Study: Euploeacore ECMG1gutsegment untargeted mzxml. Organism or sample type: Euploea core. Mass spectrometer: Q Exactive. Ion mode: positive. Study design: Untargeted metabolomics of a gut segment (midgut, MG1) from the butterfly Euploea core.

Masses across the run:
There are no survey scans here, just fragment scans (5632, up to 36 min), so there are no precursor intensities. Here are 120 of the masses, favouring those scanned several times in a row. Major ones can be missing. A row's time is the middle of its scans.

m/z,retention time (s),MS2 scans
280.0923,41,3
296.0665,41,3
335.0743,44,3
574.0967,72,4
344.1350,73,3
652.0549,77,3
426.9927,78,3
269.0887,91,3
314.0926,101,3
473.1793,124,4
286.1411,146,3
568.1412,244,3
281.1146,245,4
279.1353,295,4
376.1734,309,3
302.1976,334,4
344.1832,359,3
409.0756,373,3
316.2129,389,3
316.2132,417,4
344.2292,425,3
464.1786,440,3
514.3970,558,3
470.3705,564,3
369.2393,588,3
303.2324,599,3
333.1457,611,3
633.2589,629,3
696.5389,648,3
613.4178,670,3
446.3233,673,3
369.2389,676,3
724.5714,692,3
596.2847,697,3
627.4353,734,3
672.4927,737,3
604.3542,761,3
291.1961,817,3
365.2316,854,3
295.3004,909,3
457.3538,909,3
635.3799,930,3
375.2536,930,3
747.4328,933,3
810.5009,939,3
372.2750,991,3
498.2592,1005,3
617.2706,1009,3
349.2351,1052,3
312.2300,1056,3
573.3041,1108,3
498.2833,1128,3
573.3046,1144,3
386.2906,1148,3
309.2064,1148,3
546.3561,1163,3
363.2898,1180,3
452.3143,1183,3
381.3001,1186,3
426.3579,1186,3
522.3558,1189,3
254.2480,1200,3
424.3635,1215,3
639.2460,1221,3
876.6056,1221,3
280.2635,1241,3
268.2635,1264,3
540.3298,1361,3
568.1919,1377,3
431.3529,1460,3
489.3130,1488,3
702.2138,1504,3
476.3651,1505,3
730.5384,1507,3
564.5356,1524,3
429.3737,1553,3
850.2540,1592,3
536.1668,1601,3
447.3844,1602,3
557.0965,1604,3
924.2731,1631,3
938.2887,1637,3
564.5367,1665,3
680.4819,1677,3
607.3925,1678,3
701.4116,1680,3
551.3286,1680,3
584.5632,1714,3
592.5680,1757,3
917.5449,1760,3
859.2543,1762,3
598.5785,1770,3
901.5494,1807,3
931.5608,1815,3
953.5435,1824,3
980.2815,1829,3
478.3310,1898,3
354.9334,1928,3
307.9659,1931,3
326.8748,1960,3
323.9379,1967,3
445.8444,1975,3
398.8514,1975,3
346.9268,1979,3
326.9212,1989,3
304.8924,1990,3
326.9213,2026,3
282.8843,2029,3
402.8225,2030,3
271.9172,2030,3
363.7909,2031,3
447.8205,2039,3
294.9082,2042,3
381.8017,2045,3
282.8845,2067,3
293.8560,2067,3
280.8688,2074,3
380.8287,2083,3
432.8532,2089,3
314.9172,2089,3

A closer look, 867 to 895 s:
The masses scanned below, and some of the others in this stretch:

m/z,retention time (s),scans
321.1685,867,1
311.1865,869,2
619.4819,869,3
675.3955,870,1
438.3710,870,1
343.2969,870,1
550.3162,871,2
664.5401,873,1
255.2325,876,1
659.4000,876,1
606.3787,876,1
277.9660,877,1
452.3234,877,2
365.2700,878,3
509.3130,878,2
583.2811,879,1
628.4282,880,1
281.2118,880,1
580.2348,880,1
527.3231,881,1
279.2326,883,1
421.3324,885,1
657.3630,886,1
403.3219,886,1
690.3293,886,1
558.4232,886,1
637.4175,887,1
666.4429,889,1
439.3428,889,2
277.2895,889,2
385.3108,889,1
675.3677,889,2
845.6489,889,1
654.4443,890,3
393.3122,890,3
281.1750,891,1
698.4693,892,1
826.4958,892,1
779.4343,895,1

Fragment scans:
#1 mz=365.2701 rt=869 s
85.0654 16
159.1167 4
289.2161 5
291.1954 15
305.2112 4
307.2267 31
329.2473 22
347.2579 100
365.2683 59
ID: Ion formula C22H37O4+; adduct and structure open. Estimated probability 0.99.
Assigned peaks:
- 365.2683 = C22H37O4+ precursor
- 347.2579 = C22H35O3+ (H2O lost)
- 329.2473 = C22H33O2+ (2 H2O lost)
- 307.2267 = C19H31O3+ (C3H6O lost)
- 305.2112 = C19H29O3+ (C3H8O lost)
- 291.1954 = C18H27O3+ (C4H10O lost)
- 289.2161 = C19H29O2+ (C3H8O2 lost)
- 85.0654 = C5H9O+

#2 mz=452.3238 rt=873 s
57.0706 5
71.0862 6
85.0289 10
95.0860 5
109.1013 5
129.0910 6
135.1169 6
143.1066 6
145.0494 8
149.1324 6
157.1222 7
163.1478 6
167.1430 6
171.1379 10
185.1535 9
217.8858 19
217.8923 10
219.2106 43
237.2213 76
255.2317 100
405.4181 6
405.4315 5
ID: Ion C22H46NO8+, likely [M+NH4]+ of C22H42O8; structure open. Estimated probability 0.96.
Assigned peaks:
- 255.2317 = C16H31O2+
- 237.2213 = C16H29O+
- 219.2106 = C16H27+
- 185.1535 = C11H21O2+
- 171.1379 = C10H19O2+
- 167.1430 = C11H19O+
- 163.1478 = C12H19+
- 157.1222 = C9H17O2+
- 149.1324 = C11H17+
- 145.0494 = C6H9O4+
- 143.1066 = C8H15O2+
- 135.1169 = C10H15+
- 129.0910 = C7H13O2+
- 109.1013 = C8H13+
- 95.0860 = C7H11+
- 85.0289 = C4H5O2+
- 71.0862 = C5H11+
- 57.0706 = C4H9+

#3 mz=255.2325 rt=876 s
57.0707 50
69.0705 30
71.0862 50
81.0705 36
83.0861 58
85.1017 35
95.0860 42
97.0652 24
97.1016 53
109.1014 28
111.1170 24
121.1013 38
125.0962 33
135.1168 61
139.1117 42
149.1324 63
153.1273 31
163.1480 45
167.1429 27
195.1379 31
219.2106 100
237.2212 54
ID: Ion formula C16H31O2+; adduct and structure open. Estimated probability 1.00.
Assigned peaks:
- 237.2212 = C16H29O+ (H2O lost)
- 219.2106 = C16H27+ (2 H2O lost)
- 167.1429 = C11H19O+ (C5H12O lost)
- 153.1273 = C10H17O+
- 139.1117 = C9H15O+
- 135.1168 = C10H15+
- 125.0962 = C8H13O+
- 121.1013 = C9H13+
- 111.1170 = C8H15+
- 109.1014 = C8H13+
- 97.1016 = C7H13+
- 97.0652 = C6H9O+
- 95.0860 = C7H11+
- 85.1017 = C6H13+
- 83.0861 = C6H11+
- 81.0705 = C6H9+
- 71.0862 = C5H11+
- 69.0705 = C5H9+
- 57.0707 = C4H9+

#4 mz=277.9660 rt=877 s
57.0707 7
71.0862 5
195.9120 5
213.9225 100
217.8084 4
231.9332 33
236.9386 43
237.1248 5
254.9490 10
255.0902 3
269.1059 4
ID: Likely inorganic or metal-containing ion. Estimated probability 0.80.

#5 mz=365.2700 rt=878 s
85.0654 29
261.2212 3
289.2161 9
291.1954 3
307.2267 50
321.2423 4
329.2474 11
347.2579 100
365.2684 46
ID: Ion formula C22H37O4+; adduct and structure open. Estimated probability 0.99.
Assigned peaks:
- 365.2684 = C22H37O4+ precursor
- 347.2579 = C22H35O3+ (H2O lost)
- 329.2474 = C22H33O2+ (2 H2O lost)
- 307.2267 = C19H31O3+ (C3H6O lost)
- 289.2161 = C19H29O2+ (C3H8O2 lost)
- 85.0654 = C5H9O+

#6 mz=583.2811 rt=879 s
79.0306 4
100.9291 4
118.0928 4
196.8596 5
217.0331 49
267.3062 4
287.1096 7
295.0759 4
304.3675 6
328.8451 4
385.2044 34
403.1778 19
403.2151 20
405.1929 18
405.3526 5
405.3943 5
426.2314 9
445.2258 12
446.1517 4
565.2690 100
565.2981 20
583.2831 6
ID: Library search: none. Ranked ion formulas (unconfirmed): C31H45NaO7P+, score 0.65. Top candidate: [M+Na]+ of C31H45O7P. Assuming C31H45NaO7P+: assigned product ions: 565.2690 C31H43NaO6P+, 295.0759 C21H11O2+, 267.3062 C19H39+. Precursor loses H2O to 565.2690.

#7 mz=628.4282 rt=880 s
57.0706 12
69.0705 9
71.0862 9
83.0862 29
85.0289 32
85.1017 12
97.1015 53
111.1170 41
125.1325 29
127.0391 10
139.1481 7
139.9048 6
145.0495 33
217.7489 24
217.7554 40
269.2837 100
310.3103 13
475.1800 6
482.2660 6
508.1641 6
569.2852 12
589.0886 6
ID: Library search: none. Ranked ion formulas (unconfirmed): C30H62NO12+, score 0.34. By mass alone: 139.1481 C10H19+, 127.0391 C6H7O3+, 125.1325 C9H17+, 111.1170 C8H15+, 97.1015 C7H13+, 85.1017 C6H13+, 85.0289 C4H5O2+, 83.0862 C6H11+, 71.0862 C5H11+, 69.0705 C5H9+, 57.0706 C4H9+.

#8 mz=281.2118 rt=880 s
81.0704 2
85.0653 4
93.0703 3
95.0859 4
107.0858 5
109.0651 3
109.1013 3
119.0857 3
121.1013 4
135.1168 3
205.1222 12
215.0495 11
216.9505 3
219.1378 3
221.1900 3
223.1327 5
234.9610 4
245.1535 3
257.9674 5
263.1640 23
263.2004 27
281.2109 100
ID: Ion formula C17H29O3+; adduct and structure open. Estimated probability 0.96.
Assigned peaks:
- 281.2109 = C17H29O3+ precursor
- 263.2004 = C17H27O2+ (H2O lost)
- 223.1327 = C13H19O3+ (C4H10 lost)
- 221.1900 = C15H25O+ (C2H4O2 lost)
- 219.1378 = C14H19O2+
- 135.1168 = C10H15+
- 121.1013 = C9H13+
- 119.0857 = C9H11+
- 109.1013 = C8H13+
- 109.0651 = C7H9O+
- 107.0858 = C8H11+
- 95.0859 = C7H11+
- 93.0703 = C7H9+
- 85.0653 = C5H9O+
- 81.0704 = C6H9+

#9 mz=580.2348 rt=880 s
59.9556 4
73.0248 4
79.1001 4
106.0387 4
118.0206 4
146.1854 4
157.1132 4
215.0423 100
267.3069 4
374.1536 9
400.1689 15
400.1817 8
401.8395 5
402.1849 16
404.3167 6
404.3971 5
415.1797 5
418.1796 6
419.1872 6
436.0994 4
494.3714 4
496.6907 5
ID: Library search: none. Ranked ion formulas (unconfirmed): C26H39NNaO12+, score 0.08.

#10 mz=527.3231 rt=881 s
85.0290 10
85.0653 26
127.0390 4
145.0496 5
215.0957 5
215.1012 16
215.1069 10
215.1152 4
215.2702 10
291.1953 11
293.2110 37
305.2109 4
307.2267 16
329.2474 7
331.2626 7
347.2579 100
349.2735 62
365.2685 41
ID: Ion formula probably C28H47O9+. Estimated probability 0.57.
Assigned peaks:
- 365.2685 = C22H37O4+
- 349.2735 = C22H37O3+
- 347.2579 = C22H35O3+
- 331.2626 = C22H35O2+
- 329.2474 = C22H33O2+
- 307.2267 = C19H31O3+
- 305.2109 = C19H29O3+
- 293.2110 = C18H29O3+
- 291.1953 = C18H27O3+
- 215.1069 = C14H15O2+
- 145.0496 = C6H9O4+
- 85.0653 = C5H9O+
- 85.0290 = C4H5O2+

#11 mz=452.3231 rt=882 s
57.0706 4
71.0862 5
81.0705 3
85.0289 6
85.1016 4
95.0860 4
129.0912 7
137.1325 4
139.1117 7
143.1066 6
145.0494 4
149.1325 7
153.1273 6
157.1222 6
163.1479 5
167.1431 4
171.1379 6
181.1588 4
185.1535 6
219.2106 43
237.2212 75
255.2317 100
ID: Ion C22H46NO8+, likely [M+NH4]+ of C22H42O8; structure open. Estimated probability 0.98.
Assigned peaks:
- 255.2317 = C16H31O2+
- 237.2212 = C16H29O+
- 219.2106 = C16H27+
- 185.1535 = C11H21O2+
- 171.1379 = C10H19O2+
- 163.1479 = C12H19+
- 157.1222 = C9H17O2+
- 153.1273 = C10H17O+
- 149.1325 = C11H17+
- 145.0494 = C6H9O4+
- 143.1066 = C8H15O2+
- 139.1117 = C9H15O+
- 129.0912 = C7H13O2+
- 95.0860 = C7H11+
- 85.0289 = C4H5O2+
- 71.0862 = C5H11+

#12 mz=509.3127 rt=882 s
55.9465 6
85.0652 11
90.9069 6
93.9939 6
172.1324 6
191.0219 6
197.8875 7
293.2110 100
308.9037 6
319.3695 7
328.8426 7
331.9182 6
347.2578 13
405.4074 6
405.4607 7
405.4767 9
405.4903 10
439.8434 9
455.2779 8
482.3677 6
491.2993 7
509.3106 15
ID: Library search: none. Ranked ion formulas (unconfirmed): C28H45O8+, score 0.61; C29H41N4O4+, score 0.15. Top candidate: [M+H]+ of C28H44O8. Assuming C28H45O8+: fragments: 491.2993 C28H43O7+, 455.2779 C28H39O5+, 347.2578 C22H35O3+, 293.2110 C18H29O3+, 85.0652 C5H9O+.

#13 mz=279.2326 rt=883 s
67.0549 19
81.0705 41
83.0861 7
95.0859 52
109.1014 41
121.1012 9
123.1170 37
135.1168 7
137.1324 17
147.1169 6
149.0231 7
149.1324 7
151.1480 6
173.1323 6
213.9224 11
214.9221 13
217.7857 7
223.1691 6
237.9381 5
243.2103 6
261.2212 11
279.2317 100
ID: Likely the lipid FA 18:3 (C18H30O2, [M+H]+). Estimated probability 0.80.
Assigned peaks:
- 279.2317 = C18H31O2+ precursor
- 261.2212 = C18H29O+ (H2O lost)
- 243.2103 = C18H27+ (2 H2O lost)
- 223.1691 = C14H23O2+ (C4H8 lost)
- 151.1480 = C11H19+
- 149.1324 = C11H17+
- 147.1169 = C11H15+
- 137.1324 = C10H17+
- 135.1168 = C10H15+
- 123.1170 = C9H15+
- 121.1012 = C9H13+
- 109.1014 = C8H13+
- 95.0859 = C7H11+
- 83.0861 = C6H11+
- 81.0705 = C6H9+
- 67.0549 = C5H7+

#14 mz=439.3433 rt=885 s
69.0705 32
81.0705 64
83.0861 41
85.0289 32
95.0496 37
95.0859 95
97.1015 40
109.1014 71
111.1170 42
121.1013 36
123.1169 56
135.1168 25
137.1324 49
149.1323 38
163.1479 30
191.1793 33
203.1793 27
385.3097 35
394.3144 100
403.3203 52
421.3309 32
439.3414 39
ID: Ion formula probably C26H47O5+. This ion alone may not settle the call. Estimated probability 0.59.
Assigned peaks:
- 439.3414 = C26H47O5+ precursor
- 421.3309 = C26H45O4+ (H2O lost)
- 403.3203 = C26H43O3+ (2 H2O lost)
- 385.3097 = C26H41O2+ (3 H2O lost)
- 203.1793 = C15H23+
- 191.1793 = C14H23+
- 163.1479 = C12H19+
- 149.1323 = C11H17+
- 137.1324 = C10H17+
- 135.1168 = C10H15+
- 123.1169 = C9H15+
- 121.1013 = C9H13+
- 111.1170 = C8H15+
- 109.1014 = C8H13+
- 97.1015 = C7H13+
- 95.0859 = C7H11+
- 95.0496 = C6H7O+
- 85.0289 = C4H5O2+
- 83.0861 = C6H11+
- 81.0705 = C6H9+
- 69.0705 = C5H9+

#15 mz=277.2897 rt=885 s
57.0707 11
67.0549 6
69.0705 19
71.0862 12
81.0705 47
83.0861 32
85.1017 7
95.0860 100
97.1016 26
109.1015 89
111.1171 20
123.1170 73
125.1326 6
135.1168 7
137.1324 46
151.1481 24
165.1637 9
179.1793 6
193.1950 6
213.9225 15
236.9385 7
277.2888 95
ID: Ion formula C20H37+; adduct and structure open. Estimated probability 1.00.
Possible structures for C20H38O [M+H-H2O]+ (probability):
- 3,11,15-trimethyl-7-methylidenehexadec-2-en-1-ol, C=C(CCCC(C)=CCO)CCCC(C)CCCC(C)C 0.07
- 3,7,11,15-tetramethylhexadec-1-yn-3-ol, C#CC(C)(O)CCCC(C)CCCC(C)CCCC(C)C 0.04
- 2,6,11,15-tetramethylhexadeca-2,6-dien-8-ol, CC(C)=CCCC(C)=CC(O)CCC(C)CCCC(C)C 0.04
- none of these 0.85
Assigned peaks:
- 277.2888 = C20H37+ precursor
- 193.1950 = C14H25+ (C6H12 lost)
- 179.1793 = C13H23+ (C7H14 lost)
- 165.1637 = C12H21+
- 151.1481 = C11H19+
- 137.1324 = C10H17+
- 135.1168 = C10H15+
- 125.1326 = C9H17+
- 123.1170 = C9H15+
- 111.1171 = C8H15+
- 109.1015 = C8H13+
- 97.1016 = C7H13+
- 95.0860 = C7H11+
- 85.1017 = C6H13+
- 83.0861 = C6H11+
- 81.0705 = C6H9+
- 71.0862 = C5H11+
- 69.0705 = C5H9+
- 67.0549 = C5H7+
- 57.0707 = C4H9+

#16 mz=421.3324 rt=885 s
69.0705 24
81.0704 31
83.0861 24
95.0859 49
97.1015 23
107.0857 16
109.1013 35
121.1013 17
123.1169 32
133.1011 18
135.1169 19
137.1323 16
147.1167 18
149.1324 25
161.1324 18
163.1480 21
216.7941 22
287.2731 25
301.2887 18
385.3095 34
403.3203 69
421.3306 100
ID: Ion formula C26H45O4+; adduct and structure open. Estimated probability 1.00.
Assigned peaks:
- 421.3306 = C26H45O4+ precursor
- 403.3203 = C26H43O3+ (H2O lost)
- 385.3095 = C26H41O2+ (2 H2O lost)
- 301.2887 = C22H37+
- 287.2731 = C21H35+
- 163.1480 = C12H19+
- 161.1324 = C12H17+
- 149.1324 = C11H17+
- 147.1167 = C11H15+
- 137.1323 = C10H17+
- 135.1169 = C10H15+
- 133.1011 = C10H13+
- 123.1169 = C9H15+
- 121.1013 = C9H13+
- 109.1013 = C8H13+
- 107.0857 = C8H11+
- 97.1015 = C7H13+
- 95.0859 = C7H11+
- 83.0861 = C6H11+
- 81.0704 = C6H9+
- 69.0705 = C5H9+

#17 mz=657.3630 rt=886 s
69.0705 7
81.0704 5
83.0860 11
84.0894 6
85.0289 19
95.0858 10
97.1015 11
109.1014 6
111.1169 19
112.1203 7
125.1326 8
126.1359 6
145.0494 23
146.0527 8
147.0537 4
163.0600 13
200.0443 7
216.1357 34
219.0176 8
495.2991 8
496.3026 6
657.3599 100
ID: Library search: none. No confident formula. By mass alone: 125.1326 C9H17+, 111.1169 C8H15+, 109.1014 C8H13+, 97.1015 C7H13+, 95.0858 C7H11+, 85.0289 C4H5O2+, 83.0860 C6H11+, 81.0704 C6H9+, 69.0705 C5H9+.

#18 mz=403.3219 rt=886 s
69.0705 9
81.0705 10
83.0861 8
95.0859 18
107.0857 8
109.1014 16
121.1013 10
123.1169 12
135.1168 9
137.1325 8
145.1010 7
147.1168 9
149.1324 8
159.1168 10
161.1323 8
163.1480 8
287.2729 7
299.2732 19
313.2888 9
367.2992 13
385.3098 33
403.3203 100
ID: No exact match. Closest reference: Deoxycholic acid, CC(CCC(=O)O)C1CCC2C3CCC4CC(O)CCC4(C)C3CC(O)C12C ([M+H-H2O]+ 375.2894), shifted by +28.0313 (+C2H4). That gives C26H43O3+. The formula is firmer than the structure.
Assigned peaks:
- 403.3203 = C26H43O3+ precursor
- 385.3098 = C26H41O2+ (H2O lost)
- 367.2992 = C26H39O+ (2 H2O lost)
- 163.1480 = C12H19+
- 161.1323 = C12H17+
- 159.1168 = C12H15+
- 149.1324 = C11H17+
- 147.1168 = C11H15+
- 145.1010 = C11H13+
- 137.1325 = C10H17+
- 135.1168 = C10H15+
- 123.1169 = C9H15+
- 121.1013 = C9H13+
- 109.1014 = C8H13+
- 107.0857 = C8H11+
- 95.0859 = C7H11+
- 83.0861 = C6H11+
- 81.0705 = C6H9+
- 69.0705 = C5H9+

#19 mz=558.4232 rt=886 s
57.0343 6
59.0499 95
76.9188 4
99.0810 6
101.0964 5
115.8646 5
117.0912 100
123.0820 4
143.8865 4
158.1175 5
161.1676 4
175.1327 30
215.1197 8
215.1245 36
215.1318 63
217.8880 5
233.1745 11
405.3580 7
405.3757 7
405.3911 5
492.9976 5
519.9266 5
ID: Ion formula probably C27H60NO10+. Estimated probability 0.75.
Assigned peaks:
- 405.3580 = C23H49O5+
- 233.1745 = C12H25O4+
- 215.1318 = C14H17NO+•
- 175.1327 = C9H19O3+
- 158.1175 = C8H16NO2+
- 117.0912 = C6H13O2+
- 101.0964 = C6H13O+
- 99.0810 = C6H11O+
- 59.0499 = C3H7O+
- 57.0343 = C3H5O+

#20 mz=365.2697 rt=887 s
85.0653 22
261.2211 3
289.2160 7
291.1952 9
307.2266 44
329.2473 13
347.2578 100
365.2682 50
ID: Ion formula C22H37O4+; adduct and structure open. Estimated probability 0.99.
Assigned peaks:
- 365.2682 = C22H37O4+ precursor
- 347.2578 = C22H35O3+ (H2O lost)
- 329.2473 = C22H33O2+ (2 H2O lost)
- 307.2266 = C19H31O3+ (C3H6O lost)
- 291.1952 = C18H27O3+ (C4H10O lost)
- 289.2160 = C19H29O2+ (C3H8O2 lost)
- 85.0653 = C5H9O+

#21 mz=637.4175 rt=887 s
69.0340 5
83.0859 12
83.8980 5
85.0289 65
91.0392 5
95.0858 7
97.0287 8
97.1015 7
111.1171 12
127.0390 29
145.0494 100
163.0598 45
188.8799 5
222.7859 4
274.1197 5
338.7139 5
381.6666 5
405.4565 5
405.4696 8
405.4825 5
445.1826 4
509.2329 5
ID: Ion C32H61O12+, likely [M+H]+ of C32H60O12; structure open. Estimated probability 0.73.
Assigned peaks:
- 163.0598 = C6H11O5+
- 145.0494 = C6H9O4+
- 127.0390 = C6H7O3+
- 111.1171 = C8H15+
- 97.1015 = C7H13+
- 97.0287 = C5H5O2+
- 95.0858 = C7H11+
- 91.0392 = C3H7O3+
- 85.0289 = C4H5O2+
- 83.0859 = C6H11+
- 69.0340 = C4H5O+

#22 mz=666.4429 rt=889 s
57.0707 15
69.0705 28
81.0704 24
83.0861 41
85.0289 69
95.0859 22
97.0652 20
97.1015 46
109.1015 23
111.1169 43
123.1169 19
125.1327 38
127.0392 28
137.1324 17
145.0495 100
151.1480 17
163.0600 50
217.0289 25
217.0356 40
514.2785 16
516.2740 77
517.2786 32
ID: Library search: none. No confident formula. By mass alone: 151.1480 C11H19+, 137.1324 C10H17+, 127.0392 C6H7O3+, 125.1327 C9H17+, 123.1169 C9H15+, 111.1169 C8H15+, 109.1015 C8H13+, 97.1015 C7H13+, 97.0652 C6H9O+, 95.0859 C7H11+, 85.0289 C4H5O2+, 83.0861 C6H11+, 81.0704 C6H9+, 69.0705 C5H9+, 57.0707 C4H9+.

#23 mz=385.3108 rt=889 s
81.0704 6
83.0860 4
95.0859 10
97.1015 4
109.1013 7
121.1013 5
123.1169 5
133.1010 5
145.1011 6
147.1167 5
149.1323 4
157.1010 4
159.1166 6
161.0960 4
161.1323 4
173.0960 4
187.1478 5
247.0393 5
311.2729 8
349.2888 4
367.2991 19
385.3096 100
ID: Ion formula C26H41O2+; adduct and structure open. Estimated probability 1.00.
Assigned peaks:
- 385.3096 = C26H41O2+ precursor
- 367.2991 = C26H39O+ (H2O lost)
- 349.2888 = C26H37+ (2 H2O lost)
- 311.2729 = C23H35+ (C3H6O2 lost)
- 187.1478 = C14H19+
- 173.0960 = C12H13O+
- 161.1323 = C12H17+
- 161.0960 = C11H13O+
- 159.1166 = C12H15+
- 157.1010 = C12H13+
- 149.1323 = C11H17+
- 147.1167 = C11H15+
- 145.1011 = C11H13+
- 133.1010 = C10H13+
- 123.1169 = C9H15+
- 121.1013 = C9H13+
- 109.1013 = C8H13+
- 97.1015 = C7H13+
- 95.0859 = C7H11+
- 83.0860 = C6H11+
- 81.0704 = C6H9+

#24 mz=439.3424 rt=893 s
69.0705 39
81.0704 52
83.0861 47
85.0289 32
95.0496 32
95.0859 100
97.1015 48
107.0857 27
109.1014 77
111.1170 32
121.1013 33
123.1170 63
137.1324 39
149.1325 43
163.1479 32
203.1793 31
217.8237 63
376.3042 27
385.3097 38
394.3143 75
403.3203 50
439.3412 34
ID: Ion formula probably C26H47O5+. This ion alone may not settle the call. Estimated probability 0.89.
Assigned peaks:
- 439.3412 = C26H47O5+ precursor
- 403.3203 = C26H43O3+ (2 H2O lost)
- 385.3097 = C26H41O2+ (3 H2O lost)
- 203.1793 = C15H23+
- 163.1479 = C12H19+
- 149.1325 = C11H17+
- 137.1324 = C10H17+
- 123.1170 = C9H15+
- 121.1013 = C9H13+
- 111.1170 = C8H15+
- 109.1014 = C8H13+
- 107.0857 = C8H11+
- 97.1015 = C7H13+
- 95.0859 = C7H11+
- 95.0496 = C6H7O+
- 85.0289 = C4H5O2+
- 83.0861 = C6H11+
- 81.0704 = C6H9+
- 69.0705 = C5H9+

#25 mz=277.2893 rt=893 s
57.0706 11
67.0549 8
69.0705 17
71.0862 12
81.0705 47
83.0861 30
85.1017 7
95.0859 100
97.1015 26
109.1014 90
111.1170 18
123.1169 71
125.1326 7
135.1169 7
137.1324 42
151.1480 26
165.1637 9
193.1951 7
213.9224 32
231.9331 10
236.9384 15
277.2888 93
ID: Ion formula C20H37+; adduct and structure open. Estimated probability 1.00.
Possible structures for C20H38O [M+H-H2O]+ (probability):
- 3,11,15-trimethyl-7-methylidenehexadec-2-en-1-ol, C=C(CCCC(C)=CCO)CCCC(C)CCCC(C)C 0.07
- 3,7,11,15-tetramethylhexadec-1-yn-3-ol, C#CC(C)(O)CCCC(C)CCCC(C)CCCC(C)C 0.04
- 2,6,11,15-tetramethylhexadeca-2,6-dien-8-ol, CC(C)=CCCC(C)=CC(O)CCC(C)CCCC(C)C 0.04
- none of these 0.85
Assigned peaks:
- 277.2888 = C20H37+ precursor
- 193.1951 = C14H25+ (C6H12 lost)
- 165.1637 = C12H21+
- 151.1480 = C11H19+
- 137.1324 = C10H17+
- 135.1169 = C10H15+
- 125.1326 = C9H17+
- 123.1169 = C9H15+
- 111.1170 = C8H15+
- 109.1014 = C8H13+
- 97.1015 = C7H13+
- 95.0859 = C7H11+
- 85.1017 = C6H13+
- 83.0861 = C6H11+
- 81.0705 = C6H9+
- 71.0862 = C5H11+
- 69.0705 = C5H9+
- 67.0549 = C5H7+
- 57.0706 = C4H9+

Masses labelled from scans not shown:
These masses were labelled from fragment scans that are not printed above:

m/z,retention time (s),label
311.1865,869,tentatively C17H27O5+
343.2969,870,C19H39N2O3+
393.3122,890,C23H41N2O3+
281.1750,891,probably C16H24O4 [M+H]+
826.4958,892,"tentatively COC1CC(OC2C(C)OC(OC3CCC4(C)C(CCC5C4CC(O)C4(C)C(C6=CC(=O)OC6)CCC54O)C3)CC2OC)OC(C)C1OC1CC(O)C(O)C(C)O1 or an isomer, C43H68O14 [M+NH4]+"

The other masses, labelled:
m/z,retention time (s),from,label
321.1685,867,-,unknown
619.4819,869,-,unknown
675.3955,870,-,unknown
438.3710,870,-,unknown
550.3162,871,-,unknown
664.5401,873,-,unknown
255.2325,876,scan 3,C16H31O2+
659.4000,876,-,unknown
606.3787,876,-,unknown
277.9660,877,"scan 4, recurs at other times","probably an inorganic or metal-containing ion (perhaps background, or a peak's tail)"
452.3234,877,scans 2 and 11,probably C22H42O8 [M+NH4]+
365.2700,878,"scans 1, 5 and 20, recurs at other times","C22H37O4+ (perhaps background, or a peak's tail)"
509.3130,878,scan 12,unknown
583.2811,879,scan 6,unknown
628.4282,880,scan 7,unknown
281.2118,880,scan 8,C17H29O3+
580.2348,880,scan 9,unknown
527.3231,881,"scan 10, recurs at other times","tentatively C28H47O9+ (perhaps background, or a peak's tail)"
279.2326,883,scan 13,"likely FA 18:3, C18H30O2 [M+H]+"
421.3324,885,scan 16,C26H45O4+
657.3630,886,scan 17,unknown
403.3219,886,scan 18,C26H43O3+
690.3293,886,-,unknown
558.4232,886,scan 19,tentatively C27H60NO10+
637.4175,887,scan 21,probably C32H60O12 [M+H]+
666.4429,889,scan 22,unknown
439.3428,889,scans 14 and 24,tentatively C26H47O5+
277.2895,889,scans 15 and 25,C20H37+
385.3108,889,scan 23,C26H41O2+
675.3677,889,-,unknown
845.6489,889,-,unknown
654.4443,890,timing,probably [M+NH4]+ of the molecule that gives 637.4175 (C32H60O12)
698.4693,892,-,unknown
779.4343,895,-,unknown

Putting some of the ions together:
- At 887 s, 2 masses probably come from one molecule, C32H60O12: 637.4175 [M+H]+ and 654.4443 [M+NH4]+.